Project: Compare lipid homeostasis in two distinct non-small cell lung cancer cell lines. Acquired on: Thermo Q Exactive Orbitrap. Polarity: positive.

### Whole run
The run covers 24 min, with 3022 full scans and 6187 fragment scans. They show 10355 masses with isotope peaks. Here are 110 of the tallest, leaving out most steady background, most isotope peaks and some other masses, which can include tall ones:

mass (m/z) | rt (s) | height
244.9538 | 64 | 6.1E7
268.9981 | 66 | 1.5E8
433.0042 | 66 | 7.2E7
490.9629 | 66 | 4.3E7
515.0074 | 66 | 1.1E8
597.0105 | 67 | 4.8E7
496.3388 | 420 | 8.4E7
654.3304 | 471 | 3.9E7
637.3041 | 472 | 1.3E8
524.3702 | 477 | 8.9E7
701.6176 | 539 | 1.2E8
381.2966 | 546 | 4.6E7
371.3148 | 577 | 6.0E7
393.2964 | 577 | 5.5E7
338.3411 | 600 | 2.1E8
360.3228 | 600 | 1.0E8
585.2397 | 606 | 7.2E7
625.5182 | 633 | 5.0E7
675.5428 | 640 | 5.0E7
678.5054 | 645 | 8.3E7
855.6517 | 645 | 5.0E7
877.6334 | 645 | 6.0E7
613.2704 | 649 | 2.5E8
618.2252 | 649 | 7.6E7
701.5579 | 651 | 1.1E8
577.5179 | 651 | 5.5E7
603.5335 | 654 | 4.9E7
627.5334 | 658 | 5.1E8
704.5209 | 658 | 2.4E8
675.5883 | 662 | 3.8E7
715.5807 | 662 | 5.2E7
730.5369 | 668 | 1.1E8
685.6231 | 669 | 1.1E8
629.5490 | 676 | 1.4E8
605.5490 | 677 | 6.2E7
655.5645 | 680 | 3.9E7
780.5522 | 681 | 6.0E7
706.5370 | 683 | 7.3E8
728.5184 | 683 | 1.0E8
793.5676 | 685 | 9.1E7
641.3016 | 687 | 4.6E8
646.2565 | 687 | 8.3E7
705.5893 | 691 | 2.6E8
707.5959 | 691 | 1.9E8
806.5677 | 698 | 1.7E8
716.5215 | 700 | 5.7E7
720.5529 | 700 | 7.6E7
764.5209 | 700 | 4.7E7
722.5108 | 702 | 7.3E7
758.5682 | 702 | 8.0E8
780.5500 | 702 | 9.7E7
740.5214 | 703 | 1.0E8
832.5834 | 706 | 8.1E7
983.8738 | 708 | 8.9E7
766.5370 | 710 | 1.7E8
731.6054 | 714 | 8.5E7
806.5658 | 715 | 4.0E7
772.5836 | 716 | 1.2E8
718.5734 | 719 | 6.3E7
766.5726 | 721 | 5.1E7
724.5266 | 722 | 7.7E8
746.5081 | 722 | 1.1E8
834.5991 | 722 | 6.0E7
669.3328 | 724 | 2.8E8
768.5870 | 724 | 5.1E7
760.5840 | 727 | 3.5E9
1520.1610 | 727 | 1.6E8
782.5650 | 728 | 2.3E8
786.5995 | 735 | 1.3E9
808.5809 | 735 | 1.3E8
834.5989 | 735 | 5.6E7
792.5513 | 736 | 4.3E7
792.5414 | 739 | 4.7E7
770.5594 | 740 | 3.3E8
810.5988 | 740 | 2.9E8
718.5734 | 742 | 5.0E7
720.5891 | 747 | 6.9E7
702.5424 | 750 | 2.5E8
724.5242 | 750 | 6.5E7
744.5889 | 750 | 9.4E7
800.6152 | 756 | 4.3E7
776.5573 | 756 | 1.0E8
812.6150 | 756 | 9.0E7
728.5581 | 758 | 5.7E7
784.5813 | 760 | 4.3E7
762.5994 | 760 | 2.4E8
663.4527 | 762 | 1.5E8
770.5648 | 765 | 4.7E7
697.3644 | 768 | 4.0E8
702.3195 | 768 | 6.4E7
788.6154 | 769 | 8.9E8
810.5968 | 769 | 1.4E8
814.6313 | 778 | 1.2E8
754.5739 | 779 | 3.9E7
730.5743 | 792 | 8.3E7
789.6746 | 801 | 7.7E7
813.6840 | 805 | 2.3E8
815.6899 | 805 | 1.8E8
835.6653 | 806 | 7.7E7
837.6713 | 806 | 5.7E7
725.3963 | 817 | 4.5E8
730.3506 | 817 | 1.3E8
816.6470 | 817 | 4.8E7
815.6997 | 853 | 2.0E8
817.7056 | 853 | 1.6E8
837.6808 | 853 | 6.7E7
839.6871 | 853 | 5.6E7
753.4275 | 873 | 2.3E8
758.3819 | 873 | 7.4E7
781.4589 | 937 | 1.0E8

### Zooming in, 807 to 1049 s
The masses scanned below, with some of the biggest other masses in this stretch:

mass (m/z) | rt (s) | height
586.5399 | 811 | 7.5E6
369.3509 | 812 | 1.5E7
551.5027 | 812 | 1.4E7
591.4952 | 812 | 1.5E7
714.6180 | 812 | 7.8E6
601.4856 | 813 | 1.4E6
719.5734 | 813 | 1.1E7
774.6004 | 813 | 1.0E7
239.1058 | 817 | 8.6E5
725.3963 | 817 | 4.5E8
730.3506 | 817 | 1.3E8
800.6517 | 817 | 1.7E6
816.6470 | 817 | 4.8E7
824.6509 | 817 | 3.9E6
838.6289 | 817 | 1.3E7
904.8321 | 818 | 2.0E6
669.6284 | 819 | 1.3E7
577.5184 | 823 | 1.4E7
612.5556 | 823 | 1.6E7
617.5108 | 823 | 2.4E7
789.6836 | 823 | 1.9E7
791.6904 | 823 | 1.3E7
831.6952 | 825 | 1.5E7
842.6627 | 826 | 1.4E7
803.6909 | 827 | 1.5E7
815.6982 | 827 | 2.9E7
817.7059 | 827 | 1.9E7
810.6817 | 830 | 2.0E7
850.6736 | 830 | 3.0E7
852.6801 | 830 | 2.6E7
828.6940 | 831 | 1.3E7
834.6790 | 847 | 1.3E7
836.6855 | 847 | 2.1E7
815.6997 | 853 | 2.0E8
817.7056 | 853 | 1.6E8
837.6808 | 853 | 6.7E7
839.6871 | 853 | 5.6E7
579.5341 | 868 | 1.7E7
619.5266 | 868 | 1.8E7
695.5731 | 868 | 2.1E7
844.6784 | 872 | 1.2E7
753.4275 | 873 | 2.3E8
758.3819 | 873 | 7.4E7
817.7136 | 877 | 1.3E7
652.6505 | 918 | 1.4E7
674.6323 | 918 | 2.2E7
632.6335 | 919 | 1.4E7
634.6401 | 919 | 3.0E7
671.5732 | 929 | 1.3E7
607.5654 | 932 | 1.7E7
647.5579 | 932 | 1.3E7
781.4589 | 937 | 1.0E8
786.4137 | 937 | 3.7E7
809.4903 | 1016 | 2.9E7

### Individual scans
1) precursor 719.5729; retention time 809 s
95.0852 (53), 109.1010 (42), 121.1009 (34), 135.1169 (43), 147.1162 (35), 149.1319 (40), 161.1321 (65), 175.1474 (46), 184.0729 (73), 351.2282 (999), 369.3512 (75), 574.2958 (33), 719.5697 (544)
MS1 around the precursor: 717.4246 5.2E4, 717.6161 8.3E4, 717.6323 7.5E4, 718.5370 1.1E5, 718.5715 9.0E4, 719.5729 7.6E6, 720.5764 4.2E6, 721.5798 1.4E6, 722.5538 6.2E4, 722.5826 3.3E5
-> Probably CE 22:6, C49H76O2, as [M+Na]+. (p = 0.75).
Peaks: 95.0852: C7H11+ | 109.1010: C8H13+ | 135.1169: C10H15+ | 149.1319: C11H17+ | 161.1321: C12H17+ | 175.1474: C13H19+ | 351.2282: C22H32NaO2+ | 369.3512: C27H45+ | 719.5697: C49H76NaO2+ precursor

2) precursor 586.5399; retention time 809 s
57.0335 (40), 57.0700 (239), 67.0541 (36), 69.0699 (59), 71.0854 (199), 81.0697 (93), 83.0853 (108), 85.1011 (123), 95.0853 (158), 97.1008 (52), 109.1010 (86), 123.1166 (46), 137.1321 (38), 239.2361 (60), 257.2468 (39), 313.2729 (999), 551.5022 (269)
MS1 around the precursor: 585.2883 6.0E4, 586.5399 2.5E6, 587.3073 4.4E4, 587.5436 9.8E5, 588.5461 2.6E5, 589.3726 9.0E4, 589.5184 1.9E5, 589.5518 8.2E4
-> diacylglycerol; DG 16:0_16:0; C35H68O5; [M+NH4]+.
Peaks: 57.0700: C4H9+ | 69.0699: C5H9+ | 71.0854: C5H11+ | 81.0697: C6H9+ | 83.0853: C6H11+ | 85.1011: C6H13+ | 95.0853: C7H11+ | 97.1008: C7H13+ | 109.1010: C8H13+ | 123.1166: C9H15+ | 239.2361: C16H31O+ | 313.2729: C19H37O3+ | 551.5022: C35H67O4+ (H2O + NH3 lost)

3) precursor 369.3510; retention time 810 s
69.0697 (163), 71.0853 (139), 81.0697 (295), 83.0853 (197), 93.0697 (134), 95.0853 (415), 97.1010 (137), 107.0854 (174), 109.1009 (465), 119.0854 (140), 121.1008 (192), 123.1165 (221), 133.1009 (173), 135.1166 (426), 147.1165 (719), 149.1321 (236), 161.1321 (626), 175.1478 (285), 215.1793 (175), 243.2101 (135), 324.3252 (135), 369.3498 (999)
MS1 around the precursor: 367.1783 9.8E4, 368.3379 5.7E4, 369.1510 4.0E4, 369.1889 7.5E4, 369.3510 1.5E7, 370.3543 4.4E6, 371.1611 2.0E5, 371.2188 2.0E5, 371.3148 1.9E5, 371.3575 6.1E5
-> Composition C27H45+; not identified further. (p = 1.00).
Peaks: 69.0697: C5H9+ | 71.0853: C5H11+ | 81.0697: C6H9+ | 83.0853: C6H11+ | 93.0697: C7H9+ | 95.0853: C7H11+ | 97.1010: C7H13+ | 107.0854: C8H11+ | 109.1009: C8H13+ | 119.0854: C9H11+ | 121.1008: C9H13+ | 123.1165: C9H15+ | 133.1009: C10H13+ | 135.1166: C10H15+ | 147.1165: C11H15+ | 149.1321: C11H17+ | 161.1321: C12H17+ | 175.1478: C13H19+ | 215.1793: C16H23+ | 243.2101: C18H27+ | 369.3498: C27H45+ precursor

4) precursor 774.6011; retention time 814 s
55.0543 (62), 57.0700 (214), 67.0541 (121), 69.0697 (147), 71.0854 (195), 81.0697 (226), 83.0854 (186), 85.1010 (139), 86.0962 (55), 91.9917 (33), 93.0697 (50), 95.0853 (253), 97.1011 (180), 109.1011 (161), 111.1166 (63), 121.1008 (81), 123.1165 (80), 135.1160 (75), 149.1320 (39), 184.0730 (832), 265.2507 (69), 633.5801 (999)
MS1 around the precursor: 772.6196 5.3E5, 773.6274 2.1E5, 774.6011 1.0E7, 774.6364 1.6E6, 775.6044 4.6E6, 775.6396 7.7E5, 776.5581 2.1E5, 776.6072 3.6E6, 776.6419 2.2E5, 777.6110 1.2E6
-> Composition C43H85NO8P+; not identified further. (p = 1.00). Likely class: Glycerophospholipids.
Peaks: 55.0543: C4H7+ | 57.0700: C4H9+ | 67.0541: C5H7+ | 69.0697: C5H9+ | 71.0854: C5H11+ | 81.0697: C6H9+ | 83.0854: C6H11+ | 85.1010: C6H13+ | 86.0962: C5H12N+ | 93.0697: C7H9+ | 95.0853: C7H11+ | 97.1011: C7H13+ | 109.1011: C8H13+ | 111.1166: C8H15+ | 121.1008: C9H13+ | 123.1165: C9H15+ | 135.1160: C10H15+ | 184.0730: C5H15NO4P+ | 633.5801: C41H77O4+

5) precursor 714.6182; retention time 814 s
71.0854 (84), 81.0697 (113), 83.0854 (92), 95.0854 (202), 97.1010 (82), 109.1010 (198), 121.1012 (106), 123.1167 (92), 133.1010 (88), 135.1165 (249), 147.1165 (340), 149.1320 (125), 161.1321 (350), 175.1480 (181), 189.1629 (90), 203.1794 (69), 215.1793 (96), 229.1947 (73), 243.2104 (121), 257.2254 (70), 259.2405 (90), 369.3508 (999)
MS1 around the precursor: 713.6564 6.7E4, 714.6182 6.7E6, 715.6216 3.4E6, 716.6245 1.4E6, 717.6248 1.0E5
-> Appears at about the same time as scan 1, and the two masses fit one molecule, C49H76O2, as [M+Na]+ there and [M+NH4]+ here. cholesteryl ester; CE 22:6; C49H76O2; [M+NH4]+.
Peaks: 71.0854: C5H11+ | 81.0697: C6H9+ | 83.0854: C6H11+ | 95.0854: C7H11+ | 97.1010: C7H13+ | 109.1010: C8H13+ | 121.1012: C9H13+ | 123.1167: C9H15+ | 133.1010: C10H13+ | 135.1165: C10H15+ | 147.1165: C11H15+ | 149.1320: C11H17+ | 161.1321: C12H17+ | 175.1480: C13H19+ | 189.1629: C14H21+ | 203.1794: C15H23+ | 215.1793: C16H23+ | 229.1947: C17H25+ | 243.2104: C18H27+ | 257.2254: C19H29+ | 259.2405: C19H31+ | 369.3508: C27H45+

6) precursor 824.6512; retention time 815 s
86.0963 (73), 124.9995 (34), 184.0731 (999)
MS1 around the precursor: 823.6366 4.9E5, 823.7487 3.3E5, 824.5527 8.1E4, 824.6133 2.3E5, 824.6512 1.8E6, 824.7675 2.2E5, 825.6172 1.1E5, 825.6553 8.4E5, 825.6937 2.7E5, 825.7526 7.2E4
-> Ion C48H91NO7P+, likely [M+H]+ of C48H90NO7P; structure open. (p = 0.93). Likely class: Glycerophospholipids.
Peaks: 86.0963: C5H12N+ | 184.0731: C5H15NO4P+

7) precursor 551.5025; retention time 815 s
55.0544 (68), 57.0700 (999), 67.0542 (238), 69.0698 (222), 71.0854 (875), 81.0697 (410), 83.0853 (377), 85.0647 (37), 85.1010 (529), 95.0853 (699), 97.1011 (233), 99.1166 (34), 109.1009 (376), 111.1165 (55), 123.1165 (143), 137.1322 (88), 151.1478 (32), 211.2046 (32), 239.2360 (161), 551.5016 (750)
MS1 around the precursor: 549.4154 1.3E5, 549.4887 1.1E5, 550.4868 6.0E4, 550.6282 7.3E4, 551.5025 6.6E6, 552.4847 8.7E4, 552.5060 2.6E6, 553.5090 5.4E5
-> Comes out with scan 2, and the two masses fit one molecule, C35H68O5, as [M+NH4]+ there and [M+H-H2O]+ here. So this ion is probably C35H67O4+.
Peaks: 55.0544: C4H7+ | 57.0700: C4H9+ | 67.0542: C5H7+ | 69.0698: C5H9+ | 71.0854: C5H11+ | 81.0697: C6H9+ | 83.0853: C6H11+ | 85.1010: C6H13+ | 95.0853: C7H11+ | 97.1011: C7H13+ | 109.1009: C8H13+ | 111.1165: C8H15+ | 123.1165: C9H15+ | 137.1322: C10H17+ | 239.2360: C16H31O+ | 551.5016: C35H67O4+ precursor

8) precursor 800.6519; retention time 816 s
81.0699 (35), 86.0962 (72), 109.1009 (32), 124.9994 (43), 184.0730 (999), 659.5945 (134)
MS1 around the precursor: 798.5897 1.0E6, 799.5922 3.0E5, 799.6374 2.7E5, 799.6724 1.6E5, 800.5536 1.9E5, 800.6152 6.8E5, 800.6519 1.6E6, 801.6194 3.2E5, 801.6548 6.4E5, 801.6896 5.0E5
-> [M+H]+ of PC O-38:2, C46H90NO7P (rule-based lipid annotation). Only the total of carbons and double bonds is known.
Peaks: 86.0962: C5H12N+ | 124.9994: C2H6O4P+ | 184.0730: C5H15NO4P+ | 659.5945: C43H79O4+

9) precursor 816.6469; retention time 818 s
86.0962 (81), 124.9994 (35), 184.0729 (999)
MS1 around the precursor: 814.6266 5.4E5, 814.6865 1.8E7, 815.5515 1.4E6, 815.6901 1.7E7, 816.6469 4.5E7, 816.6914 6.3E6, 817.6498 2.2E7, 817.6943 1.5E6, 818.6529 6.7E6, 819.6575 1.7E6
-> PC 38:1, C46H90NO8P, [M+H]+; phosphatidylcholine by its class-specific fragments.
Peaks: 86.0962: C5H12N+ | 184.0729: C5H15NO4P+

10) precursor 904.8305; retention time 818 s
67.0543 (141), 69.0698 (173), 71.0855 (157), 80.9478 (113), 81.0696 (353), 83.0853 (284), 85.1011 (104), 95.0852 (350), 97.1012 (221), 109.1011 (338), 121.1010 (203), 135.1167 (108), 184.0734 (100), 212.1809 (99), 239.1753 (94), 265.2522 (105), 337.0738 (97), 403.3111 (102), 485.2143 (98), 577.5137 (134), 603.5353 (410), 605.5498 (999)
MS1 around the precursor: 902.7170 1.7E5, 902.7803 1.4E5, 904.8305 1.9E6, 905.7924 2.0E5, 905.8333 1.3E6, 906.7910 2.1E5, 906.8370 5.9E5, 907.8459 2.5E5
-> triacylglycerol; TG 54:2; C57H106O6; [M+NH4]+.
Peaks: 67.0543: C5H7+ | 69.0698: C5H9+ | 71.0855: C5H11+ | 81.0696: C6H9+ | 83.0853: C6H11+ | 85.1011: C6H13+ | 95.0852: C7H11+ | 97.1012: C7H13+ | 109.1011: C8H13+ | 121.1010: C9H13+ | 135.1167: C10H15+ | 265.2522: C18H33O+ | 603.5353: C39H71O4+ | 605.5498: C39H73O4+

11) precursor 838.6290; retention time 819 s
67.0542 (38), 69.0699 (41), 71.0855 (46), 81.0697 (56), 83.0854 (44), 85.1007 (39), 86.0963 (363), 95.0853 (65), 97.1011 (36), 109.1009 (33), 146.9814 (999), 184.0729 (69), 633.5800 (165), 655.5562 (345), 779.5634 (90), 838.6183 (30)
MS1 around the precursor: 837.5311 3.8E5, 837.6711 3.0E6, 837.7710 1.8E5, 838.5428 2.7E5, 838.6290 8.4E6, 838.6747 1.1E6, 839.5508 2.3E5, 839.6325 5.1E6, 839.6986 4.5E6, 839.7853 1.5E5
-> Comes out with scan 9, and together they fit one molecule, C46H90NO8P, as [M+H]+ there and [M+Na]+ here. Lipid PC 38:1 (C46H90NO8P, [M+Na]+); chains and positions are not fixed. Another ion of the same compound would help confirm this. (p = 0.93).
Peaks: 69.0699: C5H9+ | 71.0855: C5H11+ | 81.0697: C6H9+ | 83.0854: C6H11+ | 86.0963: C5H12N+ | 95.0853: C7H11+ | 146.9814: C2H5NaO4P+ | 838.6183: C46H90NNaO8P+ precursor

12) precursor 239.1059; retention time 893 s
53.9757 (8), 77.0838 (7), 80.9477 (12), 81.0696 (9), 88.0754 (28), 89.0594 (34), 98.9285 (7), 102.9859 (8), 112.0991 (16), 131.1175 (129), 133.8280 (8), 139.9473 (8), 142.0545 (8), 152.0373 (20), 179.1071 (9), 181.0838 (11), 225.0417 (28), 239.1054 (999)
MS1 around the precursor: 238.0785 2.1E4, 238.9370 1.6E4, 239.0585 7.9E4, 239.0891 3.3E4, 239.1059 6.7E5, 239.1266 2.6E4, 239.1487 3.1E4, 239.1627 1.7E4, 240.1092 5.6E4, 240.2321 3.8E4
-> Ion formula probably C8H19N2O4S+. This spectrum alone may not be enough to confirm it. (p = 0.59).
Structure candidates for C8H18N2O4S [M+H]+, most likely first: 4-(2-Hydroxyethyl)-1-piperazineethanesulfonic acid, O=S(=O)(O)CCN1CCN(CCO)CC1, p=0.53 | none of these, p=0.47
Peaks: 81.0696: C6H9+ | 88.0754: C4H10NO+ | 89.0594: C4H9O2+ | 131.1175: C6H15N2O+ | 152.0373: C4H10NO3S+ (C4H9NO lost) | 239.1054: C8H19N2O4S+ precursor

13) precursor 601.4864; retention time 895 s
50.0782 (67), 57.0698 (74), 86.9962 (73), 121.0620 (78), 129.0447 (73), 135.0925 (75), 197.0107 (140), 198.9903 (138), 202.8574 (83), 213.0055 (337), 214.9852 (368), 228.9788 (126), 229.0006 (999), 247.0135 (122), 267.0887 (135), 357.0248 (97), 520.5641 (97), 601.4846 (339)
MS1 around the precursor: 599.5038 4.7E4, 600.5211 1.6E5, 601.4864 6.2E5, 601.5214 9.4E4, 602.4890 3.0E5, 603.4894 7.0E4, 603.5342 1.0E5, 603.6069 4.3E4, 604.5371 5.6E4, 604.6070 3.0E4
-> By mass alone: 129.0447 C8H5N2+, 57.0698 C4H9+.

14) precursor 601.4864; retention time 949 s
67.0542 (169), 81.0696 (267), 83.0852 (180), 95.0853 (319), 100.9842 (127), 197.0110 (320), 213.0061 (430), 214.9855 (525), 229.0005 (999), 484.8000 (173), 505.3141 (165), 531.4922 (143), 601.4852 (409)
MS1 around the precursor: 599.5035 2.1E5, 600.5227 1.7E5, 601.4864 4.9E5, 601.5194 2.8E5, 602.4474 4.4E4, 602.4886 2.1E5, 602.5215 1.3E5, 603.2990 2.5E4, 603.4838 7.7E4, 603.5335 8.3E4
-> By mass alone: 95.0853 C7H11+, 83.0852 C6H11+, 81.0696 C6H9+, 67.0542 C5H7+.

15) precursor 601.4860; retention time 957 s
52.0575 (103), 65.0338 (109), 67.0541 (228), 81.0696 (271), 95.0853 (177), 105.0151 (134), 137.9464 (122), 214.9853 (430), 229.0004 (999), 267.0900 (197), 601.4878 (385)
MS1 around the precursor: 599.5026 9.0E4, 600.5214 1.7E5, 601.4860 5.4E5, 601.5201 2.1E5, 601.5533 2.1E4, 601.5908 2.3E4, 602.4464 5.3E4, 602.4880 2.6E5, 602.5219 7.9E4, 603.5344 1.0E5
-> By mass alone: 95.0853 C7H11+, 81.0696 C6H9+, 67.0541 C5H7+.

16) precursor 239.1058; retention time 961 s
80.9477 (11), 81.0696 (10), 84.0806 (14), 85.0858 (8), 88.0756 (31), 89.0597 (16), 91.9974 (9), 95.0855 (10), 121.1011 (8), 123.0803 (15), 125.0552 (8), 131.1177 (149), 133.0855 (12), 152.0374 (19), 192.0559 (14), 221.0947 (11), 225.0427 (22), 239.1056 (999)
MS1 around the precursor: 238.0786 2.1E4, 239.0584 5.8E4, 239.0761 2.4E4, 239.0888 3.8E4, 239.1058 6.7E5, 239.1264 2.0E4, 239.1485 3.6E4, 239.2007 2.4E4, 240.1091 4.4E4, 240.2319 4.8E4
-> C8H18N2O4S, seen as [M+H]+; assigned to 4-(2-Hydroxyethyl)-1-piperazineethanesulfonic acid, O=S(=O)(O)CCN1CCN(CCO)CC1. (p = 0.95). Likely class: Diazinanes.
Structure candidates for C8H18N2O4S [M+H]+, most likely first: 4-(2-Hydroxyethyl)-1-piperazineethanesulfonic acid, O=S(=O)(O)CCN1CCN(CCO)CC1, p=0.95 | none of these, p=0.05
Peaks: 81.0696: C6H9+ | 84.0806: C5H10N+ | 88.0756: C4H10NO+ | 89.0597: C4H9O2+ | 91.9974: CH2NO4+ | 95.0855: C7H11+ | 123.0803: C8H11O+ | 125.0552: C2H9N2O4+ | 131.1177: C6H15N2O+ (*N1CCN(CCO)CC1) | 133.0855: C6H13O3+ | 152.0374: C4H10NO3S+ (C4H9NO lost) | 221.0947: C8H17N2O3S+ (H2O lost) | 239.1056: C8H19N2O4S+ precursor

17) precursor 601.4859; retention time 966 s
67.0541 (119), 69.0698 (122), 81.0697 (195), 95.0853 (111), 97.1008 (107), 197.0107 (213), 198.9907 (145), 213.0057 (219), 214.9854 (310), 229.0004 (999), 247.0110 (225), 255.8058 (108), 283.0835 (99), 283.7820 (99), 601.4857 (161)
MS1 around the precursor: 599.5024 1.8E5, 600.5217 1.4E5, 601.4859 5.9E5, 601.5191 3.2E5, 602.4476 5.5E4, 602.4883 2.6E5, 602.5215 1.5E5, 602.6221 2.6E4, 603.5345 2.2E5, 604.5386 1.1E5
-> By mass alone: 97.1008 C7H13+, 95.0853 C7H11+, 81.0697 C6H9+, 69.0698 C5H9+, 67.0541 C5H7+.

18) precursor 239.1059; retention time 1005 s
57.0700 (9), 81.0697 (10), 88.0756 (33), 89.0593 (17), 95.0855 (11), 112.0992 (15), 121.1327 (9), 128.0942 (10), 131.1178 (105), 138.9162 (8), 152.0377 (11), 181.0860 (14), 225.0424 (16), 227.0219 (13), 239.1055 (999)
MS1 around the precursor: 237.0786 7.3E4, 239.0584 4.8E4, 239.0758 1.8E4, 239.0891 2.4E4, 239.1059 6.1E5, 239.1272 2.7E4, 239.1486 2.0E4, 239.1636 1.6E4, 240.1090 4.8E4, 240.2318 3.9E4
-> C8H18N2O4S, seen as [M+H]+; assigned to 4-(2-Hydroxyethyl)-1-piperazineethanesulfonic acid, O=S(=O)(O)CCN1CCN(CCO)CC1. (p = 0.95). Likely class: Diazinanes.
Structure candidates for C8H18N2O4S [M+H]+, most likely first: 4-(2-Hydroxyethyl)-1-piperazineethanesulfonic acid, O=S(=O)(O)CCN1CCN(CCO)CC1, p=0.95 | none of these, p=0.05
Peaks: 57.0700: C4H9+ | 81.0697: C6H9+ | 88.0756: C4H10NO+ | 89.0593: C4H9O2+ | 95.0855: C7H11+ | 131.1178: C6H15N2O+ (*N1CCN(CCO)CC1) | 152.0377: C4H10NO3S+ (C4H9NO lost) | 239.1055: C8H19N2O4S+ precursor

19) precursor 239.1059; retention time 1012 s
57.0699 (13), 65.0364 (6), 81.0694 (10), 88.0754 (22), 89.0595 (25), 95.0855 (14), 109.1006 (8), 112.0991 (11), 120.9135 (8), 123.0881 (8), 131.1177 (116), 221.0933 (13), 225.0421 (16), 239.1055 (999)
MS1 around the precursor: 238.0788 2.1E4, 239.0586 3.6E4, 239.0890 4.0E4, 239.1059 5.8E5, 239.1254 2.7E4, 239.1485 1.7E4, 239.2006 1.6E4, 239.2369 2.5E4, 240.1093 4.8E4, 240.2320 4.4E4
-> C8H18N2O4S, seen as [M+H]+; assigned to 4-(2-Hydroxyethyl)-1-piperazineethanesulfonic acid, O=S(=O)(O)CCN1CCN(CCO)CC1. (p = 0.95).
Structure candidates for C8H18N2O4S [M+H]+, most likely first: 4-(2-Hydroxyethyl)-1-piperazineethanesulfonic acid, O=S(=O)(O)CCN1CCN(CCO)CC1, p=0.95 | none of these, p=0.05
Peaks: 57.0699: C4H9+ | 81.0694: C6H9+ | 88.0754: C4H10NO+ | 89.0595: C4H9O2+ | 95.0855: C7H11+ | 109.1006: C8H13+ | 131.1177: C6H15N2O+ (*N1CCN(CCO)CC1) | 239.1055: C8H19N2O4S+ precursor

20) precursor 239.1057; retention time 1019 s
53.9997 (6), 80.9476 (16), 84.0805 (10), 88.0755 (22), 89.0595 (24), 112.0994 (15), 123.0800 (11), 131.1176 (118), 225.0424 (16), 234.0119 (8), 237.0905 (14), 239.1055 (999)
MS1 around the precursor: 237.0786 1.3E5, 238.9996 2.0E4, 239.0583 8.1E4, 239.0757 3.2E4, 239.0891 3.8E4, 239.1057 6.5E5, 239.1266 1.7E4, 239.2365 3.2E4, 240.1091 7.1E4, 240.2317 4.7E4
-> C8H18N2O4S, seen as [M+H]+; assigned to 4-(2-Hydroxyethyl)-1-piperazineethanesulfonic acid, O=S(=O)(O)CCN1CCN(CCO)CC1. (p = 0.96). Likely class: Diazinanes.
Structure candidates for C8H18N2O4S [M+H]+, most likely first: 4-(2-Hydroxyethyl)-1-piperazineethanesulfonic acid, O=S(=O)(O)CCN1CCN(CCO)CC1, p=0.96 | none of these, p=0.04
Peaks: 84.0805: C5H10N+ | 88.0755: C4H10NO+ | 89.0595: C4H9O2+ | 123.0800: C8H11O+ | 131.1176: C6H15N2O+ (*N1CCN(CCO)CC1) | 239.1055: C8H19N2O4S+ precursor

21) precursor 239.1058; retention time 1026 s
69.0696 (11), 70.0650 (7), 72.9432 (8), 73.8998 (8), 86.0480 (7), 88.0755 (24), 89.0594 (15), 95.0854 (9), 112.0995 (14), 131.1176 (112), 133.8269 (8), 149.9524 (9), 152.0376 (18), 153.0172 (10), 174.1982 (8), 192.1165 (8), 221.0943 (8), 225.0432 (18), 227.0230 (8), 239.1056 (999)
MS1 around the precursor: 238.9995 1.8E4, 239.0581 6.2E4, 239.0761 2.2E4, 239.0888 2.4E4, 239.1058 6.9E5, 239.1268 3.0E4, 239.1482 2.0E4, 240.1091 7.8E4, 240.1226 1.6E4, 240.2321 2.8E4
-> C8H18N2O4S, seen as [M+H]+; assigned to 4-(2-Hydroxyethyl)-1-piperazineethanesulfonic acid, O=S(=O)(O)CCN1CCN(CCO)CC1. (p = 0.94). Likely class: Diazinanes.
Structure candidates for C8H18N2O4S [M+H]+, most likely first: 4-(2-Hydroxyethyl)-1-piperazineethanesulfonic acid, O=S(=O)(O)CCN1CCN(CCO)CC1, p=0.94 | none of these, p=0.06
Peaks: 69.0696: C5H9+ | 70.0650: C4H8N+ | 88.0755: C4H10NO+ | 89.0594: C4H9O2+ | 95.0854: C7H11+ | 131.1176: C6H15N2O+ (*N1CCN(CCO)CC1) | 152.0376: C4H10NO3S+ (C4H9NO lost) | 221.0943: C8H17N2O3S+ (H2O lost) | 239.1056: C8H19N2O4S+ precursor

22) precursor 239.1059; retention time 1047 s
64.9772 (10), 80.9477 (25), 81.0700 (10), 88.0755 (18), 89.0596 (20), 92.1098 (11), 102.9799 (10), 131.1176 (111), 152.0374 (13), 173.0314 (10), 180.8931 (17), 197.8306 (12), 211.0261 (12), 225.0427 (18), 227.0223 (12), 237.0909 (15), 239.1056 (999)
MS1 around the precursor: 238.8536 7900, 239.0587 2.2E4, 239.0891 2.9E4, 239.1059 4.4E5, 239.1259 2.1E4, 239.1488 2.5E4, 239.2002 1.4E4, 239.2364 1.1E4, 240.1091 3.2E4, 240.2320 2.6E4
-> C8H18N2O4S, seen as [M+H]+; assigned to 4-(2-Hydroxyethyl)-1-piperazineethanesulfonic acid, O=S(=O)(O)CCN1CCN(CCO)CC1. (p = 0.91). Likely class: Diazinanes. A better scan would help confirm this.
Structure candidates for C8H18N2O4S [M+H]+, most likely first: 4-(2-Hydroxyethyl)-1-piperazineethanesulfonic acid, O=S(=O)(O)CCN1CCN(CCO)CC1, p=0.91 | none of these, p=0.09
Peaks: 81.0700: C6H9+ | 88.0755: C4H10NO+ | 89.0596: C4H9O2+ | 131.1176: C6H15N2O+ (*N1CCN(CCO)CC1) | 152.0374: C4H10NO3S+ (C4H9NO lost) | 239.1056: C8H19N2O4S+ precursor

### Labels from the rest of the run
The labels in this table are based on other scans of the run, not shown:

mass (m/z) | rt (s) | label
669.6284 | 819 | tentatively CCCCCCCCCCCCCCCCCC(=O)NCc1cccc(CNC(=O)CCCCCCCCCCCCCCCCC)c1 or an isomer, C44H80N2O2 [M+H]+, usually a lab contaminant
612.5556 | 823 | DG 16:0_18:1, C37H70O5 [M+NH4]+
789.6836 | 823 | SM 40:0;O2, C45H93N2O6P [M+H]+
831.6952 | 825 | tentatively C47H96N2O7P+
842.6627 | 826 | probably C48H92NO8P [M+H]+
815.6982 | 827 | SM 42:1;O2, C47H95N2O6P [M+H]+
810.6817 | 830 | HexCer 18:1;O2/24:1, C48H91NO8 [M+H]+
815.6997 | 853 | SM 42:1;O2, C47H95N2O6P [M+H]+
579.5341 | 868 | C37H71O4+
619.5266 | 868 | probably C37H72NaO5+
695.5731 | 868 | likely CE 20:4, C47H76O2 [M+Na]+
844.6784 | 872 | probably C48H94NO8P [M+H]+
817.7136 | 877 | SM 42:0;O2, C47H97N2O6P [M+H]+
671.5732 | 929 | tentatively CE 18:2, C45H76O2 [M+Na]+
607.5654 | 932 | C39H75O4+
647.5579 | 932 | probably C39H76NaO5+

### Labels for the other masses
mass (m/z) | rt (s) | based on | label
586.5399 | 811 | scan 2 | DG 16:0_16:0, C35H68O5 [M+NH4]+
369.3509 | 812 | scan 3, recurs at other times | C27H45+ (perhaps background, or a peak's tail)
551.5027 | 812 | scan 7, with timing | probably [M+H-H2O]+ of the molecule that gives 586.5399 (DG 16:0_16:0)
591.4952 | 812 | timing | probably [M+Na]+ of the molecule that gives 586.5399 (DG 16:0_16:0)
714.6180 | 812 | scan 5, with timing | probably [M+NH4]+ of the molecule that gives 719.5734 (likely CE 22:6)
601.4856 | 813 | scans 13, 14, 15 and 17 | unknown
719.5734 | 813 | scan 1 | likely CE 22:6, C49H76O2 [M+Na]+
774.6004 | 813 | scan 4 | C43H85NO8P+
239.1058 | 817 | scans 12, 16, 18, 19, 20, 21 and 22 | 4-(2-Hydroxyethyl)-1-piperazineethanesulfonic acid, C8H18N2O4S [M+H]+, usually a lab contaminant
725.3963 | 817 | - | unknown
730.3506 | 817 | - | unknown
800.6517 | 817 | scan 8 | PC O-38:2, C46H90NO7P [M+H]+
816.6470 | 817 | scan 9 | PC 38:1, C46H90NO8P [M+H]+
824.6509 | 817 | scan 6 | probably C48H90NO7P [M+H]+
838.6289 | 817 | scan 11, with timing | probably [M+Na]+ of the molecule that gives 816.6470 (PC 38:1)
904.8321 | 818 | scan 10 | TG 54:2, C57H106O6 [M+NH4]+
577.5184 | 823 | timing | probably [M+H-H2O]+ of the molecule that gives 612.5556 (DG 16:0_18:1)
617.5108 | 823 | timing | probably [M+Na]+ of the molecule that gives 612.5556 (DG 16:0_18:1)
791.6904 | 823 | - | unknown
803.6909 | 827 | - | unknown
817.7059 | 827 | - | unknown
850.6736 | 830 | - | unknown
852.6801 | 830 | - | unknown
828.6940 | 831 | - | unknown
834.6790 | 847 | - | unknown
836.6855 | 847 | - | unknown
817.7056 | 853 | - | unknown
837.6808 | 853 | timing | probably [M+Na]+ of the molecule that gives 815.6997 (SM 42:1;O2)
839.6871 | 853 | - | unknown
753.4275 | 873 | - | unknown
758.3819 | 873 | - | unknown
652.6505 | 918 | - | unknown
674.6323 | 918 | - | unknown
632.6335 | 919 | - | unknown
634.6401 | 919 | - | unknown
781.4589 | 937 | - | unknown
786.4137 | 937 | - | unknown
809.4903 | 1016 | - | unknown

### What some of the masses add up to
- At 811 s, 3 masses probably come from one molecule, DG 16:0_16:0 (C35H68O5): 586.5399 [M+NH4]+, 591.4952 [M+Na]+ and 551.5027 [M+H-H2O]+.
- At 813 s, 2 masses probably come from one molecule, likely CE 22:6 (C49H76O2): 719.5734 [M+Na]+ and 714.6180 [M+NH4]+.
- At 817 s, 2 masses probably come from one molecule, PC 38:1 (C46H90NO8P): 816.6470 [M+H]+ and 838.6289 [M+Na]+.
- At 823 s, 3 masses probably come from one molecule, DG 16:0_18:1 (C37H70O5): 612.5556 [M+NH4]+, 617.5108 [M+Na]+ and 577.5184 [M+H-H2O]+.
- At 853 s, 2 masses probably come from one molecule, SM 42:1;O2 (C47H95N2O6P): 815.6997 [M+H]+ and 837.6808 [M+Na]+.